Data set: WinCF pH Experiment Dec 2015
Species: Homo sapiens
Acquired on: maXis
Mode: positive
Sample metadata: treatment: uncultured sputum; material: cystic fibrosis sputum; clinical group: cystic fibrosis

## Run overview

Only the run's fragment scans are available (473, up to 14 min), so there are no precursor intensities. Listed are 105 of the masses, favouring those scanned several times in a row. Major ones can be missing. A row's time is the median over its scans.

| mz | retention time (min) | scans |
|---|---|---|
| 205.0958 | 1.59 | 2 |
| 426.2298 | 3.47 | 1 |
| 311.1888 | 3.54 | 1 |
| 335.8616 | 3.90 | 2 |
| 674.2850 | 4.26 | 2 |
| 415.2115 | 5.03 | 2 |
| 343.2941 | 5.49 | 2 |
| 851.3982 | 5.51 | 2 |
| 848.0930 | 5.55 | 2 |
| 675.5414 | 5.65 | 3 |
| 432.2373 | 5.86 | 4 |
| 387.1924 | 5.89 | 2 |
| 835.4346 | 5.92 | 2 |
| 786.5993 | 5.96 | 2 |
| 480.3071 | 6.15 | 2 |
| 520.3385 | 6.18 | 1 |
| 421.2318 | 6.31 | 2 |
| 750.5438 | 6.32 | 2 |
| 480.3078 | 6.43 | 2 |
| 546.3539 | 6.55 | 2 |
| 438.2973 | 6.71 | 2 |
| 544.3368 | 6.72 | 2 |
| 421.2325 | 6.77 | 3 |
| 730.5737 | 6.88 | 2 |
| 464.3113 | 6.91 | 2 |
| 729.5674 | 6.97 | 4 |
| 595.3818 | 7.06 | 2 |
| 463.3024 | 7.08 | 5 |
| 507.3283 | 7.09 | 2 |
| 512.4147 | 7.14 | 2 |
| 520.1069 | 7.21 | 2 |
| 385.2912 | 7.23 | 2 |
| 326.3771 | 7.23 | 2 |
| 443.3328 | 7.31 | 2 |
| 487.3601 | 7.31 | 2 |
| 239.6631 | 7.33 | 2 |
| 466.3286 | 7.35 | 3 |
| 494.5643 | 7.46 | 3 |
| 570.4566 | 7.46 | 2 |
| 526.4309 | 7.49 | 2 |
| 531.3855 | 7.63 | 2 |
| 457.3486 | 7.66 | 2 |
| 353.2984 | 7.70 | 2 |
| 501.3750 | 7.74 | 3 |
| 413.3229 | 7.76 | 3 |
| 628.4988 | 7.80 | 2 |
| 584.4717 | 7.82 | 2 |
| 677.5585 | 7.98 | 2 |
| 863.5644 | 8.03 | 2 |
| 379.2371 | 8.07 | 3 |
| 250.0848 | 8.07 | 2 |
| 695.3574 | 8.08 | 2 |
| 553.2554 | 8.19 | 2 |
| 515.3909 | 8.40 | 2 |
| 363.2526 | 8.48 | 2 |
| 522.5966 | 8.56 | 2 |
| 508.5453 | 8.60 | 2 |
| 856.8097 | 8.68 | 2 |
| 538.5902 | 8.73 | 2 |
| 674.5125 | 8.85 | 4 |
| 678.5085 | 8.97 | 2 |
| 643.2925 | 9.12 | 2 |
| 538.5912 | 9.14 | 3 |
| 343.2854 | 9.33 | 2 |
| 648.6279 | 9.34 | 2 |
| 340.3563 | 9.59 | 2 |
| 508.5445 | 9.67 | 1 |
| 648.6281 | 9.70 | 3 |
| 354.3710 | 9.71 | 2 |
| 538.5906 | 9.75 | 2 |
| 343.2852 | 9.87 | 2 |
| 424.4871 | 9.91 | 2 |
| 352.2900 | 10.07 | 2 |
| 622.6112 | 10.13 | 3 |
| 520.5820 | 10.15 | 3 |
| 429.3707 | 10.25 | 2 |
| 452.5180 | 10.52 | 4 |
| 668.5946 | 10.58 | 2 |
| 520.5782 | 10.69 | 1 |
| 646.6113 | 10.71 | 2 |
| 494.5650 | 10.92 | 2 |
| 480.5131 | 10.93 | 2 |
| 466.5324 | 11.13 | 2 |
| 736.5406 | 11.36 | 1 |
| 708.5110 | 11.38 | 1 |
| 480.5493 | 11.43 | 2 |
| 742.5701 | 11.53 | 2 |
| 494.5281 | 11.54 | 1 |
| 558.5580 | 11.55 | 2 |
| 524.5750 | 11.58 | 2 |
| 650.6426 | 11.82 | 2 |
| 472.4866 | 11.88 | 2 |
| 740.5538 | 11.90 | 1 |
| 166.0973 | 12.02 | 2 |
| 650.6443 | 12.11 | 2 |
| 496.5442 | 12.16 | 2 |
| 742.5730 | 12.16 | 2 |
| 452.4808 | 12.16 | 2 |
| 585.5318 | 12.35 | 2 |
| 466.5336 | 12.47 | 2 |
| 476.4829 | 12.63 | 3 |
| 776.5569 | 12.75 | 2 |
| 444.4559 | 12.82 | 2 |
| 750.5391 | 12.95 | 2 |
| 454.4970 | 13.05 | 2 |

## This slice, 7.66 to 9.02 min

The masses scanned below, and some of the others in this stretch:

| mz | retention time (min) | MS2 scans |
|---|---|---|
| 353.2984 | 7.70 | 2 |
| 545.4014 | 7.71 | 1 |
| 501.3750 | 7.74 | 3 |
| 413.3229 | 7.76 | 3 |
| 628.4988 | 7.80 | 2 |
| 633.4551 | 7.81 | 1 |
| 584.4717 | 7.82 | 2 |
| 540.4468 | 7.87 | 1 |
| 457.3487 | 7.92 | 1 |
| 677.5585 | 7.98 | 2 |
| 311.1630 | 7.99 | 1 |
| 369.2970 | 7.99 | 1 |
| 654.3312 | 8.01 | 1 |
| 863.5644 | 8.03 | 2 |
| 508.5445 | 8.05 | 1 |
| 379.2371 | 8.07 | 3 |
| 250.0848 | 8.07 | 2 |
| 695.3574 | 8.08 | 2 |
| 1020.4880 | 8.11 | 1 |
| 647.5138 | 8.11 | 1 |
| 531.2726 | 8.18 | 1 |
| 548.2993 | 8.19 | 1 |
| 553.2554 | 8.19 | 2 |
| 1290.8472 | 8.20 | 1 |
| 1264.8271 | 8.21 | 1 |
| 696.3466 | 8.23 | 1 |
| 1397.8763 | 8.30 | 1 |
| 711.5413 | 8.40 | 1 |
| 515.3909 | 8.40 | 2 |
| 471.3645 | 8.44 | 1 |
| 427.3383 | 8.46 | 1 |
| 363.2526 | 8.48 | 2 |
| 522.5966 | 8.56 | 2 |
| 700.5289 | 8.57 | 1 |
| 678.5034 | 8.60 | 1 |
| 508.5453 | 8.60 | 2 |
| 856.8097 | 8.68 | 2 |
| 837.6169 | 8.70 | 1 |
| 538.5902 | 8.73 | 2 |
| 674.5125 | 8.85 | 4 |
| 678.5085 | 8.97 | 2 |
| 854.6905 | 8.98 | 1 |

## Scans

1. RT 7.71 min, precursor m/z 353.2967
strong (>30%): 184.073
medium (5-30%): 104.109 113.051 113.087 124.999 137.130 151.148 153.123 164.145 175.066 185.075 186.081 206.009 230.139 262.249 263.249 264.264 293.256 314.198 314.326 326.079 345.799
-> Small ions: 151.148 C11H19+.

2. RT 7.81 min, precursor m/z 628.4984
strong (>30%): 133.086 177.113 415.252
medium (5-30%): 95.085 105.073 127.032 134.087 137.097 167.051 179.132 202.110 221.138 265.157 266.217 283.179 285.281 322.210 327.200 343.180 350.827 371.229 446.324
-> Tentative composition C32H70NO10+.
Annotated peaks: 415.252 C18H39O10+; 327.200 C14H31O8+; 265.157 C19H21O+; 221.138 C10H21O5+; 177.113 C11H15NO+•; 133.086 C6H13O3+; 95.085 C7H11+

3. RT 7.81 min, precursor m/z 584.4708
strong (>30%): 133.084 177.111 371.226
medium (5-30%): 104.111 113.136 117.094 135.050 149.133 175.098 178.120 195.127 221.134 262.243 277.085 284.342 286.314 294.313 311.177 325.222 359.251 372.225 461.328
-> Tentatively CCCCCCCCCCCCCCOCCOCCOCCOCCOCCOCCOCCOCCO or a related isomer (C30H62O9, [M+NH4]+).

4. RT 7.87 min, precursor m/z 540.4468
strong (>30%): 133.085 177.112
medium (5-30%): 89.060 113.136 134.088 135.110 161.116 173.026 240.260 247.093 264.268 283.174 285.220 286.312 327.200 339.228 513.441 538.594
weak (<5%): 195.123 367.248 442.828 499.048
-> Tentative composition C28H62NO8+. This scan alone may not settle the call.
Structure candidates for C28H58O8 [M+NH4]+, most likely first: CCCCCCCCCCCCCCOCCOCCOCCOCCOCCOCCOCCO 24%; CCCCCCCCCCCCOCCOCCOCCOCCOCCOCCOCCOCC 4%; CCCCCCCCCCOCCOCCOCCOCCOCCOCCOCCOCCCC 3%; CCCCCCCCOCCOCCOCCOCCOCCOCCOCCOCCCCCC 3%; not listed 66%
Annotated peaks: 327.200 C14H31O8+; 285.220 C20H29O+; 283.174 C12H27O7+; 264.268 C18H34N+; 195.123 C8H19O5+; 161.116 C8H17O3+

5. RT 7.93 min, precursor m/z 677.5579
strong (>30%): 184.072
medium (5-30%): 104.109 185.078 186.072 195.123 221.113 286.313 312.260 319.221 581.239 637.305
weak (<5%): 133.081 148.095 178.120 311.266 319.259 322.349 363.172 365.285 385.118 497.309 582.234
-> Lipid: SM 32:0;O2 (C37H77N2O6P, [M+H]+).

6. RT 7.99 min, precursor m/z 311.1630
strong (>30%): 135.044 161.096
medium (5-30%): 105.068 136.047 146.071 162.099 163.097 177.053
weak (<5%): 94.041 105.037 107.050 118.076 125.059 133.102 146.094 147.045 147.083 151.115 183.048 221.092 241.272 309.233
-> C20H22O3, seen as [M+H]+. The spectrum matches Avobenzone, COc1ccc(C(=O)CC(=O)c2ccc(C(C)(C)C)cc2)cc1 (MSI level 2).
Annotated peaks: 177.053 C10H9O3+ from *C(=O)CC(=O)c1ccc(OC)cc1; 161.096 C11H13O+ from *C(=O)c1ccc(C(C)(C)C)cc1; 146.071 C10H10O+•; 135.044 C8H7O2+ methylenedioxybenzyl or methoxybenzoyl; 125.059 C7H9O2+

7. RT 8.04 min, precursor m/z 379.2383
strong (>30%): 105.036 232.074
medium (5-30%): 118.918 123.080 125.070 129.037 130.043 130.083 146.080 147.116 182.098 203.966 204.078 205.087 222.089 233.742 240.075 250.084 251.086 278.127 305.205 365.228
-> The ion is C24H31N2O2+. This scan alone may not settle the call. Some main peaks are unassigned, so the spectrum may be mixed.

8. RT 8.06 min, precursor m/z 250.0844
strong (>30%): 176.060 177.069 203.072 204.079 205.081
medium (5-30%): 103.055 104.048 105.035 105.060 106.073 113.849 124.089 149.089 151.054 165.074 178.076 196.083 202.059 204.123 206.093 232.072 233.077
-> Likely 2-Cyano-3,3-diphenylacrylic acid, N#CC(C(=O)O)=C(c1ccccc1)c1ccccc1 (C16H11NO2, [M+H]+).
Structure candidates for C16H11NO2 [M+H]+, most likely first: 2-Cyano-3,3-diphenylacrylic acid, N#CC(C(=O)O)=C(c1ccccc1)c1ccccc1 86%; not listed 14%
Annotated peaks: 204.079 C15H10N+ (CH2O2 lost); 203.072 C15H9N+•; 178.076 C14H10+•; 177.069 C14H9+ (C2H3NO2 lost); 176.060 C14H8+•; 151.054 C12H7+ (C4H5NO2 lost); 104.048 C7H6N+; 103.055 C8H7+

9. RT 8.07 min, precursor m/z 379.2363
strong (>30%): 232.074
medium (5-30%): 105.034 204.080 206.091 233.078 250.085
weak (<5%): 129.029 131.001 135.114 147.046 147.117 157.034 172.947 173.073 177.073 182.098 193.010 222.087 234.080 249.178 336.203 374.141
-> Tentative composition C24H31N2O2+. This scan alone may not settle the call. Some main peaks are unassigned, so the spectrum may be mixed.

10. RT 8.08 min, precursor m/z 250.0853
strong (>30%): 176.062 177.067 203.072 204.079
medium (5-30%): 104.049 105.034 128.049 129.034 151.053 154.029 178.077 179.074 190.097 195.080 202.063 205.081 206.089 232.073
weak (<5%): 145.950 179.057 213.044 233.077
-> Likely 2-Cyano-3,3-diphenylacrylic acid, N#CC(C(=O)O)=C(c1ccccc1)c1ccccc1 (C16H11NO2, [M+H]+). Likely class: Benzene and substituted derivatives.
Structure candidates for C16H11NO2 [M+H]+, most likely first: 2-Cyano-3,3-diphenylacrylic acid, N#CC(C(=O)O)=C(c1ccccc1)c1ccccc1 88%; not listed 12%
Annotated peaks: 232.073 C16H10NO+ (H2O lost); 204.079 C15H10N+ (CH2O2 lost); 203.072 C15H9N+•; 202.063 C15H8N+ (CH4O2 lost); 195.080 C14H11O+ (C2HNO lost); 178.077 C14H10+•; 176.062 C14H8+•; 151.053 C12H7+ (C4H5NO2 lost); 129.034 C9H5O+; 128.049 C9H6N+; 105.034 C7H5O+; 104.049 C7H6N+

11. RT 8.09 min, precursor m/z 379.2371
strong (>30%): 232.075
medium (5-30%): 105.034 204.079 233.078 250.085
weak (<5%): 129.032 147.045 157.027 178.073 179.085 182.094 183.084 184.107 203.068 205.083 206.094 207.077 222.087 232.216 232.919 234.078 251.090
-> Likely Octocrylene, CCCCC(CC)COC(=O)C(C#N)=C(c1ccccc1)c1ccccc1 (C24H27NO2, [M+NH4]+). Some main peaks are unassigned, so the spectrum may be mixed.

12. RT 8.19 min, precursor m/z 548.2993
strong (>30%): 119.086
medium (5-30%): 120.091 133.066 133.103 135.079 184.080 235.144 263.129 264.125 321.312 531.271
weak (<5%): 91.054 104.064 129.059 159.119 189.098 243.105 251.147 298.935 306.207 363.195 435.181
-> Tentative composition C34H38N5O2+.
Annotated peaks: 531.271 C34H35N4O2+ (NH3 lost); 435.181 C27H23N4O2+; 263.129 C16H15N4+; 235.144 C13H19N2O2+; 135.079 C9H11O+; 119.086 C9H11+; 91.054 C7H7+

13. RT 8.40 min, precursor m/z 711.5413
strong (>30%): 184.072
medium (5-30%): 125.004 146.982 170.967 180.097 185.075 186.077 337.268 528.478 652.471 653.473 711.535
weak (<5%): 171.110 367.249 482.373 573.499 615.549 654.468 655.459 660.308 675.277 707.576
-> Tentative composition C40H76N2O6P+.
Annotated peaks: 711.535 C40H76N2O6P+ precursor; 652.471 C37H67NO6P+ (C3H9N lost); 528.478 C35H62NO2+; 482.373 C28H53NO3P+

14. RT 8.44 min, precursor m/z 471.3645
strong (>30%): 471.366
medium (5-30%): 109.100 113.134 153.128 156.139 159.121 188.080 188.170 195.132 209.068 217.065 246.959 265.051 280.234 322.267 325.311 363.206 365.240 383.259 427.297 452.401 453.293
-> Tentative composition C27H51O6+.

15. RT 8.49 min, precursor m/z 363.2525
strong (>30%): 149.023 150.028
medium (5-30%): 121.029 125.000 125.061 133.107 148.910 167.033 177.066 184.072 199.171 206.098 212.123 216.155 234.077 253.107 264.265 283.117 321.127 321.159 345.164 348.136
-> C22H35O4+; most likely C22H34O4 as [M+H]+. No structure assigned.

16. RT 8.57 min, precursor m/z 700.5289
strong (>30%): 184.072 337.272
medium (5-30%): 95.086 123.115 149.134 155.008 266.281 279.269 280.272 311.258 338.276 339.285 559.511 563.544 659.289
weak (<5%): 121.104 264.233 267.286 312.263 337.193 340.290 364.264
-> The ion is C39H75NO7P+.
Annotated peaks: 337.272 C21H37O3+; 311.258 C19H35O3+; 279.269 C19H35O+; 266.281 C18H36N+; 264.233 C17H30NO+; 95.086 C7H11+

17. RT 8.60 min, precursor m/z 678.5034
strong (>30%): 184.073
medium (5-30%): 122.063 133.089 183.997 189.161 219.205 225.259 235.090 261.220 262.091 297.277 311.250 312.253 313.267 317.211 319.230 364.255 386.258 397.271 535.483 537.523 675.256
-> [M+H]+ of PC 28:0, C36H72NO8P (rule-based lipid annotation).
Annotated peaks: 537.523 C35H69O3+; 535.483 C31H68O4P+; 397.271 C19H42O6P+; 317.211 C20H29O3+; 312.253 C18H34NO3+; 297.277 C19H37O2+; 261.220 C18H29O+

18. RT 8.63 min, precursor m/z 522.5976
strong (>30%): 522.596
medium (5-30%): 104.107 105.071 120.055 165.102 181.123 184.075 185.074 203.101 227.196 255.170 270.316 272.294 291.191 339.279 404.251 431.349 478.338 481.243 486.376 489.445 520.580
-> Small ions: 105.071 C8H9+, 104.107 C5H14NO+.

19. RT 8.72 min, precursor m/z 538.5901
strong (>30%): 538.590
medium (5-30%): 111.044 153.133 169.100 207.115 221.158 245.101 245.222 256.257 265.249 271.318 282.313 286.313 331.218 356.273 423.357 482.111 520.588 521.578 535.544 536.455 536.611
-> Tentative composition C36H76NO+. Some main peaks are unassigned, so the spectrum may be mixed.

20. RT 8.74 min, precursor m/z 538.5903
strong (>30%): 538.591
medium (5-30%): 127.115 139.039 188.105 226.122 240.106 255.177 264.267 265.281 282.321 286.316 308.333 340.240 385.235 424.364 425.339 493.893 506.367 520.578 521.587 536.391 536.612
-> Tentative composition C36H76NO+. This scan alone may not settle the call.

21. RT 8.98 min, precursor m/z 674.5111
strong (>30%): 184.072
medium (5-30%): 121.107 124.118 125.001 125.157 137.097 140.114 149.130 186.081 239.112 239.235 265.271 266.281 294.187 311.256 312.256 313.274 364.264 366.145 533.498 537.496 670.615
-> Formula only (level 4): ion C37H73NO7P+; adduct uncertain.
Annotated peaks: 364.264 C25H34NO+; 313.274 C19H37O3+; 311.256 C19H35O3+; 266.281 C18H36N+; 239.235 C16H31O+

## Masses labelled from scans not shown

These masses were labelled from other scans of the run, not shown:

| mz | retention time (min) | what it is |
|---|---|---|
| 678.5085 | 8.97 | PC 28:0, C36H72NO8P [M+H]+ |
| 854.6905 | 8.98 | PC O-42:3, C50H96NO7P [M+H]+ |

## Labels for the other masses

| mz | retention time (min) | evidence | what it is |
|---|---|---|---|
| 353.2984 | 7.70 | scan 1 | no label |
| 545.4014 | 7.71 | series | probably a PEG-type polymer or detergent, one of a series with steps of C2H4O |
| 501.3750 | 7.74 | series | probably a PEG-type polymer or detergent, one of a series with steps of C2H4O |
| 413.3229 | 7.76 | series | probably a PEG-type polymer or detergent, one of a series with steps of C2H4O |
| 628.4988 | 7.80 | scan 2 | tentatively C32H70NO10+ |
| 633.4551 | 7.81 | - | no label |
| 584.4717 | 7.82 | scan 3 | tentatively CCCCCCCCCCCCCCOCCOCCOCCOCCOCCOCCOCCOCCO or an isomer, C30H62O9 [M+NH4]+, usually a lab contaminant |
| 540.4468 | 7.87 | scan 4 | tentatively C28H62NO8+ |
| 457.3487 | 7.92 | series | probably a PEG-type polymer or detergent, one of a series with steps of C2H4O |
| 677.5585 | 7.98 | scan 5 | SM 32:0;O2, C37H77N2O6P [M+H]+ |
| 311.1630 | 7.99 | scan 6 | putatively Avobenzone, C20H22O3 [M+H]+ |
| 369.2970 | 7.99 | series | probably a PEG-type polymer or detergent, one of a series with steps of C2H4O |
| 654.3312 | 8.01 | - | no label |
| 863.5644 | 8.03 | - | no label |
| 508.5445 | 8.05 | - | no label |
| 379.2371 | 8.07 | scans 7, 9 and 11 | likely Octocrylene, C24H27NO2 [M+NH4]+ (the spectrum may be mixed), usually a lab contaminant |
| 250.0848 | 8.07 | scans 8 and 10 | likely 2-Cyano-3,3-diphenylacrylic acid, C16H11NO2 [M+H]+ |
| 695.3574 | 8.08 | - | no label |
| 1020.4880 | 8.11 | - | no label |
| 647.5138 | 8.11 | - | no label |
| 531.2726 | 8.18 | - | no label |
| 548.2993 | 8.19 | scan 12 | tentatively C34H38N5O2+ |
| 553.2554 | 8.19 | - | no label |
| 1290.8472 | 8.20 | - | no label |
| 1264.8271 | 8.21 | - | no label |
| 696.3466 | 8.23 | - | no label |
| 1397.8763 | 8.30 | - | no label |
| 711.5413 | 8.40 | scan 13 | tentatively C40H76N2O6P+ |
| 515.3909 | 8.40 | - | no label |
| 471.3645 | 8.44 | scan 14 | tentatively C27H51O6+ |
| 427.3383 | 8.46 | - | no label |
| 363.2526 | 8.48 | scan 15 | probably C22H34O4 [M+H]+ |
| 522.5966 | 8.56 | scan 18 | no label |
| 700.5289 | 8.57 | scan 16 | C39H75NO7P+ |
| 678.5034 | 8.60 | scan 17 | PC 28:0, C36H72NO8P [M+H]+ |
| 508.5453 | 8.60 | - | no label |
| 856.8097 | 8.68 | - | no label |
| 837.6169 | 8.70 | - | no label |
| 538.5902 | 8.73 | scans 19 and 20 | tentatively C36H76NO+ (the spectrum may be mixed) |
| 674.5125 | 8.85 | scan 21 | C37H73NO7P+ |